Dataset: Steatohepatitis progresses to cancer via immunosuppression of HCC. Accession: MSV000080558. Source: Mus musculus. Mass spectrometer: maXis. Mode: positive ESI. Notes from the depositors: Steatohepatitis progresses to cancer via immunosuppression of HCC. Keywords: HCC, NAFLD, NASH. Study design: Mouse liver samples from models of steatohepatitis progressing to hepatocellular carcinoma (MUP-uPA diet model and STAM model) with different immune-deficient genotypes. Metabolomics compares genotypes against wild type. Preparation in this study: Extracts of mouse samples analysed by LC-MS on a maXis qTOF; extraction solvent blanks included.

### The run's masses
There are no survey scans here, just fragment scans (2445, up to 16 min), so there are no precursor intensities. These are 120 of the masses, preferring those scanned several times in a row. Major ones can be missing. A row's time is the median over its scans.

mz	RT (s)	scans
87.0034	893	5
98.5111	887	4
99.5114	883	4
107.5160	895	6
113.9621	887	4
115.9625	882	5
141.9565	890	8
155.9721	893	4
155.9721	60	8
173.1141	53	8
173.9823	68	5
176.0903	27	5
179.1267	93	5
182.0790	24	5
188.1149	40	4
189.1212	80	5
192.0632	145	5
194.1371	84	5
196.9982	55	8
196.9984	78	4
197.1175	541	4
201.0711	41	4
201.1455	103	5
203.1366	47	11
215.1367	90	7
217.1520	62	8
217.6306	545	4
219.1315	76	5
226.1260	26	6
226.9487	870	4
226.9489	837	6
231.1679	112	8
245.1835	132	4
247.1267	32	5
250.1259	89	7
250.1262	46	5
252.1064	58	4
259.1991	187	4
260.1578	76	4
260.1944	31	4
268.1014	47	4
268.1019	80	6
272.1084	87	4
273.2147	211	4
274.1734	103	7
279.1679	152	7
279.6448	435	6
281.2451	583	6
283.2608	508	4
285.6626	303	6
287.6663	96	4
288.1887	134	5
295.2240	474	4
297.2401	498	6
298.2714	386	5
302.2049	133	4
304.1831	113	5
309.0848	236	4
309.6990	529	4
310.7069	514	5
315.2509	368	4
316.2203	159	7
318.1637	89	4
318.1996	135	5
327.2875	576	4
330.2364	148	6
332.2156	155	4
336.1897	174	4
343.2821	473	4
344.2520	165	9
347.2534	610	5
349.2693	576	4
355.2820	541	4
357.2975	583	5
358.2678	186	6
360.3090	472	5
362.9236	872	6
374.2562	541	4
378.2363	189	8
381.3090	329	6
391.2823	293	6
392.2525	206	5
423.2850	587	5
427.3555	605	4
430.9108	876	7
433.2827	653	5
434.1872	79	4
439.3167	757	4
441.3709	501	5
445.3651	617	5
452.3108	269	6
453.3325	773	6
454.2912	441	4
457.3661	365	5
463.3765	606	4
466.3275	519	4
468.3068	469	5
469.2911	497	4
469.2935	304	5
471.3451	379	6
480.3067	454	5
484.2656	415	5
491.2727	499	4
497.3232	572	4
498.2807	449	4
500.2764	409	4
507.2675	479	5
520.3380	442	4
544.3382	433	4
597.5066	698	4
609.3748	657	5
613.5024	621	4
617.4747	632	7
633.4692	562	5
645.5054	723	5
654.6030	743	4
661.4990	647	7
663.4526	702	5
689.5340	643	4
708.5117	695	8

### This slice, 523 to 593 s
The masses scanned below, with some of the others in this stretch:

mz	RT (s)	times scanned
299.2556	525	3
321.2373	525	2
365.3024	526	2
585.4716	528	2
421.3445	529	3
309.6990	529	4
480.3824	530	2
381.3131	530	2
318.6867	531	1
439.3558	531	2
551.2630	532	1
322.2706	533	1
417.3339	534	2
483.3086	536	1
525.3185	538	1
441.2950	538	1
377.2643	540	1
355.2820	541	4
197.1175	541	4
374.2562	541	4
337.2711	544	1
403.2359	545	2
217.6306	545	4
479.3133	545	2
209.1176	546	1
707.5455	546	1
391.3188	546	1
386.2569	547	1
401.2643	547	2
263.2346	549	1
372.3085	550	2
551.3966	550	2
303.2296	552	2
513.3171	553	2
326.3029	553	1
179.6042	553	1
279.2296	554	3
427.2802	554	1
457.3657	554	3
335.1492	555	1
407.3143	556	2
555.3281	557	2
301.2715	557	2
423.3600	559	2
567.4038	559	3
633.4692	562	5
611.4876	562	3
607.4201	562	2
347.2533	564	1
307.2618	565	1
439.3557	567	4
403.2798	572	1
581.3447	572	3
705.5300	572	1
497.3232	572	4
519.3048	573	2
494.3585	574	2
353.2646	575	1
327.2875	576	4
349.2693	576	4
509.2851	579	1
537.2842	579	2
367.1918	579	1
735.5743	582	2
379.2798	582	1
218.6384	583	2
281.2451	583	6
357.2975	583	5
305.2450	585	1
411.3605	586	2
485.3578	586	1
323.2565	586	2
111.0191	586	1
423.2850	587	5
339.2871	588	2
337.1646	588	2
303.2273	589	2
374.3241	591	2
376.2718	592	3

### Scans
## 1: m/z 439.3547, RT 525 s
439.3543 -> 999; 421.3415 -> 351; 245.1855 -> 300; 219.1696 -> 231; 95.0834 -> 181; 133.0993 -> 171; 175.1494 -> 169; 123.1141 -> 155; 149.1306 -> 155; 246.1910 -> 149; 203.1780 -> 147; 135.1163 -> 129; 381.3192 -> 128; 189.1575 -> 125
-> Ion formula C30H47O2+; adduct and structure open. Confidence 1.00.
Assigned peaks:
  95.0834 C7H11+
  133.0993 C10H13+
  135.1163 C10H15+
  149.1306 C11H17+
  203.1780 C15H23+
  421.3415 C30H45O+ (loss of H2O)
  439.3543 C30H47O2+ (precursor)

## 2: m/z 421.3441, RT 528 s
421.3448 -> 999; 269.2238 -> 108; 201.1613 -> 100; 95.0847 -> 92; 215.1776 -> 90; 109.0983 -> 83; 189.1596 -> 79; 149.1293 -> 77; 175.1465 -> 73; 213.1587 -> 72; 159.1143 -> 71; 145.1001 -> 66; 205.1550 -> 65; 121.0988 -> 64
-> Ion formula C30H45O+; adduct and structure open. Confidence 0.91.
Assigned peaks:
  95.0847 C7H11+
  121.0988 C9H13+
  145.1001 C11H13+
  159.1143 C12H15+
  175.1465 C13H19+
  201.1613 C15H21+
  215.1776 C16H23+
  269.2238 C20H29+ (loss of C10H16O)
  421.3448 C30H45O+ (precursor)

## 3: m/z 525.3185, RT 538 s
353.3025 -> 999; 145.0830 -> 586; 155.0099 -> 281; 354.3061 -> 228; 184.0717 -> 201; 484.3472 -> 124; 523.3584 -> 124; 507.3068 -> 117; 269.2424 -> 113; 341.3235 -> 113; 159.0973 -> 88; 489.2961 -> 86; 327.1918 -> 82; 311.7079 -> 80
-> Best ion formula, uncertain: C25H50O9P+. Confidence 0.58. Likely class: Glycerophospholipids.
Assigned peaks:
  155.0099 C3H8O5P+
  327.1918 C14H32O6P+ (loss of C11H18O3)
  353.3025 C22H41O3+ (loss of C3H9O6P)
  489.2961 C25H46O7P+ (loss of 2 H2O)
  507.3068 C25H48O8P+ (loss of H2O)

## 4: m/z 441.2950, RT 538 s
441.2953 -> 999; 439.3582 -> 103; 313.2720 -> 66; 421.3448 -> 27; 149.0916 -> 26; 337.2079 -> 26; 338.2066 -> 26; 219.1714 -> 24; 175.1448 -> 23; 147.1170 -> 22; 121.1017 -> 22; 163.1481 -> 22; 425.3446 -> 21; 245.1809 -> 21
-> Best ion formula, uncertain: C21H46O7P+. This scan alone may not settle the call.

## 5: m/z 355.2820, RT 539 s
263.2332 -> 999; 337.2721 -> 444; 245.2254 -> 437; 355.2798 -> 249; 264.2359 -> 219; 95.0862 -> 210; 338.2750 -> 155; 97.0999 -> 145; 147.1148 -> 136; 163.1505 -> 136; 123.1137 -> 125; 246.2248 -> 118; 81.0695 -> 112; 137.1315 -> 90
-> Level 3: C21H38O4 | [M+H]+ | MG 18:2 or isomer. Compound class: monoacylglycerol.
Assigned peaks:
  81.0695 C6H9+
  97.0999 C7H13+
  137.1315 C10H17+
  147.1148 C11H15+
  245.2254 C18H29+
  263.2332 C18H31O+ (loss of C3H8O3)
  337.2721 C21H37O3+ (loss of H2O)
  355.2798 C21H39O4+ (precursor)

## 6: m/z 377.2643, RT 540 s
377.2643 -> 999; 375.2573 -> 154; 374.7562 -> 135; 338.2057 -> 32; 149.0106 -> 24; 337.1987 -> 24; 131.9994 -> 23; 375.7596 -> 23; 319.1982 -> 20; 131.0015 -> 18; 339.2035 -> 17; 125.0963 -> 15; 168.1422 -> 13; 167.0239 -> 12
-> Elutes with scan 5, and the two masses fit one molecule, C21H38O4, as [M+H]+ there and [M+Na]+ here. From this scan alone: Best ion formula, uncertain: C23H37O4+. This scan alone may not settle the call.

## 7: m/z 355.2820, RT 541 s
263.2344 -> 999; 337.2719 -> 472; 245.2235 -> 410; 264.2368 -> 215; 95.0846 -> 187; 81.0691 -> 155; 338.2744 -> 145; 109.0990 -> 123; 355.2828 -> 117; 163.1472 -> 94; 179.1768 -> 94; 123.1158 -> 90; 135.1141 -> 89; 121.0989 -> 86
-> C21H38O4, seen as [M+H]+: MG 18:2. (monoacylglycerol).
Assigned peaks:
  81.0691 C6H9+
  95.0846 C7H11+
  109.0990 C8H13+
  121.0989 C9H13+
  123.1158 C9H15+
  163.1472 C12H19+ (loss of C9H20O4)
  179.1768 C13H23+ (loss of C8H16O4)
  245.2235 C18H29+
  263.2344 C18H31O+ (loss of C3H8O3)
  337.2719 C21H37O3+ (loss of H2O)
  355.2828 C21H39O4+ (precursor)

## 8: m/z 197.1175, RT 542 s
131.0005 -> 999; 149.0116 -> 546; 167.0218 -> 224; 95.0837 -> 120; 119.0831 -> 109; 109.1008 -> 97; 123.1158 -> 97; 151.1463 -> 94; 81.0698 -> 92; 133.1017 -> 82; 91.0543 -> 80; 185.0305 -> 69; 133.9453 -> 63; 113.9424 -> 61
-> Fragments with one fitting formula: 123.1158 C9H15+, 109.1008 C8H13+, 91.0543 C7H7+, 81.0698 C6H9+.

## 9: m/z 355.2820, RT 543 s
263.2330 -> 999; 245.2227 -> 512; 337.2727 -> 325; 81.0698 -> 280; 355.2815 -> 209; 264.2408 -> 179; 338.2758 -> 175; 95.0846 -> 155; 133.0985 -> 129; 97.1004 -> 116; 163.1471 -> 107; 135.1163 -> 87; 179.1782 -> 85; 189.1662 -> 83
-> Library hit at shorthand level: MG 18:2 | C21H38O4 | [M+H]+. Class: monoacylglycerol.
Assigned peaks:
  81.0698 C6H9+
  95.0846 C7H11+
  97.1004 C7H13+
  135.1163 C10H15+
  163.1471 C12H19+ (loss of C9H20O4)
  179.1782 C13H23+ (loss of C8H16O4)
  245.2227 C18H29+
  263.2330 C18H31O+ (loss of C3H8O3)
  337.2727 C21H37O3+ (loss of H2O)
  355.2815 C21H39O4+ (precursor)

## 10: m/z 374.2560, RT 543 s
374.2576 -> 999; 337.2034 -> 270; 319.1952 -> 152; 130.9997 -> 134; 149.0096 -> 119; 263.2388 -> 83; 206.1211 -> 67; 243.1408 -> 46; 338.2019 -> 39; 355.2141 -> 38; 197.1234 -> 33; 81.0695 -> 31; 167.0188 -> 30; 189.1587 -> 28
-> Fragments with one fitting formula: 81.0695 C6H9+.

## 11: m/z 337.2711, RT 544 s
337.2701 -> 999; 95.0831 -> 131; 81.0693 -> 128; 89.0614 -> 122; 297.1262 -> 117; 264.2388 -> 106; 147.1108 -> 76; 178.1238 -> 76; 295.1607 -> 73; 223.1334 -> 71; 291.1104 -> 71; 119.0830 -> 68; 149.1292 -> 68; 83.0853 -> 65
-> Appears at about the same time as scan 7, and the two masses fit one molecule, C21H38O4, as [M+H]+ there and [M+H-H2O]+ here. The ion is then C21H37O3+.

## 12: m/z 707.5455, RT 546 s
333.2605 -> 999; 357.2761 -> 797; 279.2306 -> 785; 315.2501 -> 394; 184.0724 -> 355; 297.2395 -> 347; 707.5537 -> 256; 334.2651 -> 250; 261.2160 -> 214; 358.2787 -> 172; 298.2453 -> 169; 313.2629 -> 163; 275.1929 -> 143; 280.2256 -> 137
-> Unknown.

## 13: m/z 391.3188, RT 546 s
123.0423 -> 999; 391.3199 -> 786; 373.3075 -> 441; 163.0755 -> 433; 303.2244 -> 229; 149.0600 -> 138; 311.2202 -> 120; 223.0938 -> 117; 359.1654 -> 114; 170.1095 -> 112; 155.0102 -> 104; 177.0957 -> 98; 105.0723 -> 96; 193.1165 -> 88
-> Best ion formula, uncertain: C25H43O3+. Confidence 0.83.
Assigned peaks:
  123.0423 C7H7O2+
  373.3075 C25H41O2+ (loss of H2O)
  391.3199 C25H43O3+ (precursor)

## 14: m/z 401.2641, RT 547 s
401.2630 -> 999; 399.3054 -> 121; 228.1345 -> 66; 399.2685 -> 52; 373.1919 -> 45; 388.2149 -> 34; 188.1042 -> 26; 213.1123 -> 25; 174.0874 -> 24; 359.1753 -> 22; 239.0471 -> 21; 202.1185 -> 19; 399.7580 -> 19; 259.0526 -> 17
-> Best ion formula, uncertain: C23H38NaO4+. This scan alone may not settle the call.

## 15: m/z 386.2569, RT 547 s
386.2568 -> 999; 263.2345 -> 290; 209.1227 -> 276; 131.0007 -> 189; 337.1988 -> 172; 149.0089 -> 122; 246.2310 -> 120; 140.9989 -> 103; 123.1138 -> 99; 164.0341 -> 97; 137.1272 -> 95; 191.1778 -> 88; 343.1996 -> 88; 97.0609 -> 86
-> Unknown.

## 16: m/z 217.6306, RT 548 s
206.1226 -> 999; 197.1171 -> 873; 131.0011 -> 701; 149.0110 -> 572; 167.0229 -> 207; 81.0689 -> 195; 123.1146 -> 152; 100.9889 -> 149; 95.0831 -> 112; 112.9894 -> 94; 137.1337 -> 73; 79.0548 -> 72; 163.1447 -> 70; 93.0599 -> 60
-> Not annotated.

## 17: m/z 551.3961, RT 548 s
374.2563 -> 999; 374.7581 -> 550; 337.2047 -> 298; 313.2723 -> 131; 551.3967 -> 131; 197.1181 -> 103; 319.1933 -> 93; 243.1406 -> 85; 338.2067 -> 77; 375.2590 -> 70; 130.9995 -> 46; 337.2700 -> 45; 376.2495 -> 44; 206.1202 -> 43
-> Best ion formula, uncertain: C31H56N2O4P+. Another ion of the same compound would help confirm this. Confidence 0.59.

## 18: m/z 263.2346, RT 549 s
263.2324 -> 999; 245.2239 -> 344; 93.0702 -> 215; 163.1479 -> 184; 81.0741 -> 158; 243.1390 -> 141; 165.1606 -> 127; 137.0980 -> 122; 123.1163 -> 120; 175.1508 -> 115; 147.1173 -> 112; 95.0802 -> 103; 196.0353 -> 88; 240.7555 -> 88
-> Ion formula C18H31O+; adduct and structure open.

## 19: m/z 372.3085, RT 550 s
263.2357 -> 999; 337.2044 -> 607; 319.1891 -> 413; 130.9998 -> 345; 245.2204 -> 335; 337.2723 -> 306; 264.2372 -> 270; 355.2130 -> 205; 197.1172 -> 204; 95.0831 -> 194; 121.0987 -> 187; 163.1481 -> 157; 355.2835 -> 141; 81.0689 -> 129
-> Ion C21H42NO4+, likely [M+NH4]+ of C21H38O4; structure open. Some main peaks are unassigned, so the spectrum may be mixed.

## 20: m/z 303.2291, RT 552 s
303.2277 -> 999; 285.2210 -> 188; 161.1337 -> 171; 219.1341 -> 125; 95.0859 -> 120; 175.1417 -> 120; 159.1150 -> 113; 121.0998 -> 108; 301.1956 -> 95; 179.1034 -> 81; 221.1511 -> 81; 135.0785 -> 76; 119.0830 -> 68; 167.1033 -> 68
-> Ion formula C20H31O2+; adduct and structure open. This scan alone may not settle the call.

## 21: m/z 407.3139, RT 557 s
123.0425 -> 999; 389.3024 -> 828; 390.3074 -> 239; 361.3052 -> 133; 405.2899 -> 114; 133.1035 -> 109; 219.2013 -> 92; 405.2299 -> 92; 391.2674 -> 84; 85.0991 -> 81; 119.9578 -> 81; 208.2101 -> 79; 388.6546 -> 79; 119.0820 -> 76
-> Ion formula C25H43O4+; adduct and structure open. Confidence 0.96.
Assigned peaks:
  85.0991 C6H13+
  123.0425 C7H7O2+
  361.3052 C24H41O2+ (loss of CH2O2)
  389.3024 C25H41O3+ (loss of H2O)

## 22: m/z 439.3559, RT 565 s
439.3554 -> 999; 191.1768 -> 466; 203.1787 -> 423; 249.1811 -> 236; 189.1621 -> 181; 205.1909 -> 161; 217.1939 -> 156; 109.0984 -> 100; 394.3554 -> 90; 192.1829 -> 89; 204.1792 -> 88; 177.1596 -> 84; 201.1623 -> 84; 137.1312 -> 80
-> Ion formula C30H47O2+; adduct and structure open. Confidence 1.00. Likely class: Prenol lipids.
Assigned peaks:
  137.1312 C10H17+
  189.1621 C14H21+
  191.1768 C14H23+
  201.1623 C15H21+
  203.1787 C15H23+
  217.1939 C16H25+
  249.1811 C16H25O2+ (loss of C14H22)
  439.3554 C30H47O2+ (precursor)

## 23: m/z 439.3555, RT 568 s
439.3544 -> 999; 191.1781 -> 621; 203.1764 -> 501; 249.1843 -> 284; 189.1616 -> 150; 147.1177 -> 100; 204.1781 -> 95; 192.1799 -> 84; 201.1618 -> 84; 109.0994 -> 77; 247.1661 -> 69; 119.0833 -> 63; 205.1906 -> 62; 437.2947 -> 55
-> Ion formula C30H47O2+; adduct and structure open. Confidence 1.00. Likely class: Prenol lipids.
Assigned peaks:
  109.0994 C8H13+
  119.0833 C9H11+
  189.1616 C14H21+
  191.1781 C14H23+
  201.1618 C15H21+
  203.1764 C15H23+
  247.1661 C16H23O2+ (loss of C14H24)
  249.1843 C16H25O2+ (loss of C14H22)

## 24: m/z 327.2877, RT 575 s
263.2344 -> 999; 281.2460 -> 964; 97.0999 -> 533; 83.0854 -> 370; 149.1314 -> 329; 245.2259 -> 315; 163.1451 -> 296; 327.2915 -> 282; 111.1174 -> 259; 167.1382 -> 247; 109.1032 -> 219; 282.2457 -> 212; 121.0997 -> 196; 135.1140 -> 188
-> Ion formula C20H39O3+; adduct and structure open. Confidence 0.94. Likely class: Fatty Acyls.
Assigned peaks:
  83.0854 C6H11+
  97.0999 C7H13+
  121.0997 C9H13+
  149.1314 C11H17+
  245.2259 C18H29+
  263.2344 C18H31O+
  281.2460 C18H33O2+ (loss of C2H6O)

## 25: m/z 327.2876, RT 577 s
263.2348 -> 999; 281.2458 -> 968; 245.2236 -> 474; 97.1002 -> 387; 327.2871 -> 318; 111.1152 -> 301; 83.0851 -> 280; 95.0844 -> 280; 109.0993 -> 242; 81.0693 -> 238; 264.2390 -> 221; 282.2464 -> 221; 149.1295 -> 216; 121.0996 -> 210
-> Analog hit: FA 18:2 ethyl ester | [M+H]+ | delta +18.0106 | +H2O. That gives C20H39O3+. Most simply water added: a hydrated form, or a less dehydrated ion of the same compound, position undetermined. The formula is firmer than the structure.
Assigned peaks:
  81.0693 C6H9+
  83.0851 C6H11+
  95.0844 C7H11+
  97.1002 C7H13+
  109.0993 C8H13+
  111.1152 C8H15+
  121.0996 C9H13+
  245.2236 C18H29+
  263.2348 C18H31O+
  281.2458 C18H33O2+ (loss of C2H6O)
  327.2871 C20H39O3+ (precursor)

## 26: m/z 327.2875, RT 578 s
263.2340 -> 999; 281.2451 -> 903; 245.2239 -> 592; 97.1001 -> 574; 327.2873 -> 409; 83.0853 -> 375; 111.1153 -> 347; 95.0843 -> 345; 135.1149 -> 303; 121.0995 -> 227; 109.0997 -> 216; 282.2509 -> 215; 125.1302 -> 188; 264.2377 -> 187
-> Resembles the [M+H]+ spectrum of FA 18:2 ethyl ester (m/z 309.2788); the precursor differs by +H2O. That gives C20H39O3+. Likely change: water added: a hydrated form, or a less dehydrated ion of the same compound. Treat the relationship as a lead only.
Assigned peaks:
  83.0853 C6H11+
  95.0843 C7H11+
  97.1001 C7H13+
  109.0997 C8H13+
  111.1153 C8H15+
  121.0995 C9H13+
  125.1302 C9H17+
  135.1149 C10H15+
  245.2239 C18H29+
  263.2340 C18H31O+
  281.2451 C18H33O2+ (loss of C2H6O)
  327.2873 C20H39O3+ (precursor)

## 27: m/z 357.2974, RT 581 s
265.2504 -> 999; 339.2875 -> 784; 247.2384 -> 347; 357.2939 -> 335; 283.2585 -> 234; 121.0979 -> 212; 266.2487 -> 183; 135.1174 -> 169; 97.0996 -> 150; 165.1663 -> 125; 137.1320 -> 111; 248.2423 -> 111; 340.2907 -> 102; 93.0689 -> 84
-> Ion C21H41O4+, likely [M+H]+ of C21H40O4; structure open. Confidence 0.74.
Assigned peaks:
  93.0689 C7H9+
  97.0996 C7H13+
  137.1320 C10H17+
  247.2384 C18H31+
  265.2504 C18H33O+ (loss of C3H8O3)
  283.2585 C18H35O2+ (loss of C3H6O2)
  339.2875 C21H39O3+ (loss of H2O)
  357.2939 C21H41O4+ (precursor)

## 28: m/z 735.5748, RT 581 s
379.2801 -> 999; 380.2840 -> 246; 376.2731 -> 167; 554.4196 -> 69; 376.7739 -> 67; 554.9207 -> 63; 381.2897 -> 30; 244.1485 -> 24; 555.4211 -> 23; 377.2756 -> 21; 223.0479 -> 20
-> Elutes with scan 27, and together they fit one molecule, C21H40O4, as [M+H]+ there and [2M+Na]+ here. That would make the ion C42H80NaO8+.

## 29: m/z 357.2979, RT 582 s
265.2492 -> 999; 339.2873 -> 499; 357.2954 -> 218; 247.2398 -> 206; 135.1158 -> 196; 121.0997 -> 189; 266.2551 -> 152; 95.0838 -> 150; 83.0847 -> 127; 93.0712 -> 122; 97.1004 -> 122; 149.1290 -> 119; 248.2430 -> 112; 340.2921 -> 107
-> C21H40O4, [M+H]+: MG 18:1 or an isomer (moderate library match). Compound class: monoacylglycerol.
Assigned peaks:
  83.0847 C6H11+
  95.0838 C7H11+
  97.1004 C7H13+
  121.0997 C9H13+
  135.1158 C10H15+
  247.2398 C18H31+
  265.2492 C18H33O+ (loss of C3H8O3)
  339.2873 C21H39O3+ (loss of H2O)
  357.2954 C21H41O4+ (precursor)

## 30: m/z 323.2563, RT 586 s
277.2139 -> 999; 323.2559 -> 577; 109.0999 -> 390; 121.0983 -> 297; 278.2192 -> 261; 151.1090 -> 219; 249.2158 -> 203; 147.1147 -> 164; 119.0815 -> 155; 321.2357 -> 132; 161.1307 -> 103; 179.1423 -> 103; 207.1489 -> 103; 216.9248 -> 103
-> Ion formula C20H35O3+; adduct and structure open. Confidence 0.95.
Assigned peaks:
  109.0999 C8H13+
  147.1147 C11H15+ (loss of C9H20O3)
  151.1090 C10H15O+ (loss of C10H20O2)
  161.1307 C12H17+ (loss of C8H18O3)
  179.1423 C12H19O+ (loss of C8H16O2)
  277.2139 C18H29O2+ (loss of C2H6O)
  323.2559 C20H35O3+ (precursor)

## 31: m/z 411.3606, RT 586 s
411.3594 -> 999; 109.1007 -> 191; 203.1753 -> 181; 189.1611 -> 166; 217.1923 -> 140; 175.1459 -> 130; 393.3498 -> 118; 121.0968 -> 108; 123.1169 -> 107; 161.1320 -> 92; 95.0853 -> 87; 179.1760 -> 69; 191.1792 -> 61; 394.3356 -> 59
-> Ion formula C29H47O+; adduct and structure open. Confidence 0.97.
Ranked candidates for C29H46O [M+H]+:
  CC1CCC2(C)CCC3(C)C(=CCC4C5(C)CCC(=O)C(C)C5CCC43C)C2C1C: 0.08
  CC1(C)CCC2=C(C1)C1CCC3C4(C)CCC(=O)C(C)(C)C4CCC3(C)C1(C)CC2: 0.06
  C=C(C)C1CCC2(C)CCC3(C)C(CCC4C5(C)CC(=O)C(C)(C)C5CCC43C)C12: 0.04
  something else: 0.82
Assigned peaks:
  95.0853 C7H11+
  109.1007 C8H13+
  123.1169 C9H15+
  161.1320 C12H17+
  175.1459 C13H19+
  189.1611 C14H21+
  217.1923 C16H25+ (loss of C13H22O)
  393.3498 C29H45+ (loss of H2O)
  411.3594 C29H47O+ (precursor)

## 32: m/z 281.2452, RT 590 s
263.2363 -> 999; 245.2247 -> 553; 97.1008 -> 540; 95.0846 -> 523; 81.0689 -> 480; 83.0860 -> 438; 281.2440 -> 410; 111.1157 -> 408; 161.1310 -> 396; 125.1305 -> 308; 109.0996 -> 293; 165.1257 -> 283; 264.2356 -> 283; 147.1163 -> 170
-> Ion formula C18H33O2+; adduct and structure open. Confidence 1.00. Likely class: Fatty Acyls.
Assigned peaks:
  81.0689 C6H9+
  83.0860 C6H11+ (loss of C12H22O2)
  95.0846 C7H11+ (loss of C11H22O2)
  97.1008 C7H13+ (loss of C11H20O2)
  109.0996 C8H13+ (loss of C10H20O2)
  111.1157 C8H15+ (loss of C10H18O2)
  125.1305 C9H17+ (loss of C9H16O2)
  147.1163 C11H15+
  165.1257 C11H17O+ (loss of C7H16O)
  245.2247 C18H29+ (loss of 2 H2O)
  263.2363 C18H31O+ (loss of H2O)
  281.2440 C18H33O2+ (precursor)

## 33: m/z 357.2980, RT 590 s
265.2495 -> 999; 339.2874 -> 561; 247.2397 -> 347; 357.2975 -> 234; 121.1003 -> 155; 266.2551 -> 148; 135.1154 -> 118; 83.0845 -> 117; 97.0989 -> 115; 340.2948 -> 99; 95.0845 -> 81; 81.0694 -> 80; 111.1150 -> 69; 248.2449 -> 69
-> Lipid MG 18:1 (C21H40O4, [M+H]+), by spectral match. Belongs to monoacylglycerol.
Assigned peaks:
  81.0694 C6H9+
  83.0845 C6H11+
  95.0845 C7H11+
  97.0989 C7H13+
  111.1150 C8H15+
  121.1003 C9H13+
  135.1154 C10H15+
  247.2397 C18H31+
  265.2495 C18H33O+ (loss of C3H8O3)
  339.2874 C21H39O3+ (loss of H2O)
  357.2975 C21H41O4+ (precursor)

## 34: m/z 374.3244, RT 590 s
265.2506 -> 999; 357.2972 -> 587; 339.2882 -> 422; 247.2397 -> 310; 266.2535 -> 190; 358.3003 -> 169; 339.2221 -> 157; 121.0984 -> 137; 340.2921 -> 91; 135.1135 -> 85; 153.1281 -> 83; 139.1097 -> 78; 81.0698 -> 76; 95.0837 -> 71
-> [M+NH4]+ of MG 18:1, C21H40O4. Confidence 0.91.
Assigned peaks:
  81.0698 C6H9+
  95.0837 C7H11+
  139.1097 C9H15O+
  247.2397 C18H31+
  265.2506 C18H33O+
  339.2882 C21H39O3+ (loss of H2O + NH3)
  357.2972 C21H41O4+ (loss of NH3)

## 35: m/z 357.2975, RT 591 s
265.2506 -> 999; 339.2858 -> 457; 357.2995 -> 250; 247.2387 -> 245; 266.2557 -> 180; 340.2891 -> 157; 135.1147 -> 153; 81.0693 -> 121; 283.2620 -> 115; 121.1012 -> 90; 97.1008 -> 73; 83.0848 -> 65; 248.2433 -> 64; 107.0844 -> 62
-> Tentative: MG 18:1 (C21H40O4, [M+H]+). (monoacylglycerol).
Assigned peaks:
  81.0693 C6H9+
  83.0848 C6H11+
  97.1008 C7H13+
  107.0844 C8H11+
  121.1012 C9H13+
  135.1147 C10H15+
  247.2387 C18H31+
  265.2506 C18H33O+ (loss of C3H8O3)
  283.2620 C18H35O2+ (loss of C3H6O2)
  339.2858 C21H39O3+ (loss of H2O)
  357.2995 C21H41O4+ (precursor)

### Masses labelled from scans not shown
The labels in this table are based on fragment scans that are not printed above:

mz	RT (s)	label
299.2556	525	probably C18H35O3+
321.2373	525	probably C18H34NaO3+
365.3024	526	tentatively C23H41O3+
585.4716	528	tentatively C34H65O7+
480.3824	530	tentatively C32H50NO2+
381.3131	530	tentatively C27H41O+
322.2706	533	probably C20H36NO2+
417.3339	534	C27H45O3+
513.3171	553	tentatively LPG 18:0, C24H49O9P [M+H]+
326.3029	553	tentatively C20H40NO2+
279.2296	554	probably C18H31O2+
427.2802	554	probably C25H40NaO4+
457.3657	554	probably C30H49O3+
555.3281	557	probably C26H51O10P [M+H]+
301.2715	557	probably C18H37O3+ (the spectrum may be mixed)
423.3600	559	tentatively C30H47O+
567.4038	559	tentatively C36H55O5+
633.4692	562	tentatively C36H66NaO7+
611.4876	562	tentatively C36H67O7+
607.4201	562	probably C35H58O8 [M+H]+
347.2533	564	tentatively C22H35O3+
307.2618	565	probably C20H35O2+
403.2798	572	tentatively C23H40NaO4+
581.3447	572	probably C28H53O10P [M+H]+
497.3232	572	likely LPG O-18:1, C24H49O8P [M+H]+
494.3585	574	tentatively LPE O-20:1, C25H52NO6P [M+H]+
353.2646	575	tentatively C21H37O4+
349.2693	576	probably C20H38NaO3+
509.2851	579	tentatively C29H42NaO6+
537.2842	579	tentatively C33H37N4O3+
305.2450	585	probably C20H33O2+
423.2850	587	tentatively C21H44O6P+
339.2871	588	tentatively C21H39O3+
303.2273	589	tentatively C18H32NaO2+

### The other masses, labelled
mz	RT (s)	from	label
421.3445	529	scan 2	C30H45O+
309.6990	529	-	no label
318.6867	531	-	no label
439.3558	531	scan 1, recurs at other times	C30H47O2+ (perhaps background, or a peak's tail)
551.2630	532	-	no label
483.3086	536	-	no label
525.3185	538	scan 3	tentatively C25H50O9P+
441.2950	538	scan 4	tentatively C21H46O7P+
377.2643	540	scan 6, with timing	tentatively C23H37O4+, though it may just be [M+Na]+ of the molecule that gives 355.2820 (putatively MG 18:2)
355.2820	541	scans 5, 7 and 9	putatively MG 18:2, C21H38O4 [M+H]+
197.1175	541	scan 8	no label
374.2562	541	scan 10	no label
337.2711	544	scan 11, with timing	probably [M+H-H2O]+ of the molecule that gives 355.2820 (putatively MG 18:2)
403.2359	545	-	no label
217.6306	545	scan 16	no label
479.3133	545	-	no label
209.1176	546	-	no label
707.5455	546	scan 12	no label
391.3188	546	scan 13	tentatively C25H43O3+
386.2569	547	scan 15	no label
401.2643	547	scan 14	tentatively C23H38NaO4+
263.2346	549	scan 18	probably C18H31O+
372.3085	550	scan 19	probably C21H38O4 [M+NH4]+ (the spectrum may be mixed)
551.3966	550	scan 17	tentatively C31H56N2O4P+
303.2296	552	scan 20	probably C20H31O2+
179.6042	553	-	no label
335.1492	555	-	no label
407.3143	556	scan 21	C25H43O4+
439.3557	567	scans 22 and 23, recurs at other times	C30H47O2+ (perhaps background, or a peak's tail)
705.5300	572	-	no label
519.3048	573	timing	probably [M+Na]+ of the molecule that gives 497.3232 (likely LPG O-18:1)
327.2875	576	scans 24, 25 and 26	C20H39O3+
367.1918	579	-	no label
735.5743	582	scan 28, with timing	probably [2M+Na]+ of the molecule that gives 357.2975 (putatively MG 18:1)
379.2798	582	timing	probably [M+Na]+ of the molecule that gives 357.2975 (putatively MG 18:1)
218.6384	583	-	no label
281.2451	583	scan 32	C18H33O2+
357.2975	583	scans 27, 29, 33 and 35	putatively MG 18:1, C21H40O4 [M+H]+
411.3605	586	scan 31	C29H47O+
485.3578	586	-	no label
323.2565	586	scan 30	C20H35O3+
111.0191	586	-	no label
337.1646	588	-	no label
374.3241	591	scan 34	MG 18:1, C21H40O4 [M+NH4]+
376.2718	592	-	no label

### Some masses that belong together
- At 541 s, 2 masses probably come from one molecule, putatively MG 18:2 (C21H38O4): 355.2820 [M+H]+ and 337.2711 [M+H-H2O]+.
- At 572 s, 2 masses probably come from one molecule, likely LPG O-18:1 (C24H49O8P): 497.3232 [M+H]+ and 519.3048 [M+Na]+.
- At 583 s, 3 masses probably come from one molecule, putatively MG 18:1 (C21H40O4): 357.2975 [M+H]+, 379.2798 [M+Na]+ and 735.5743 [2M+Na]+.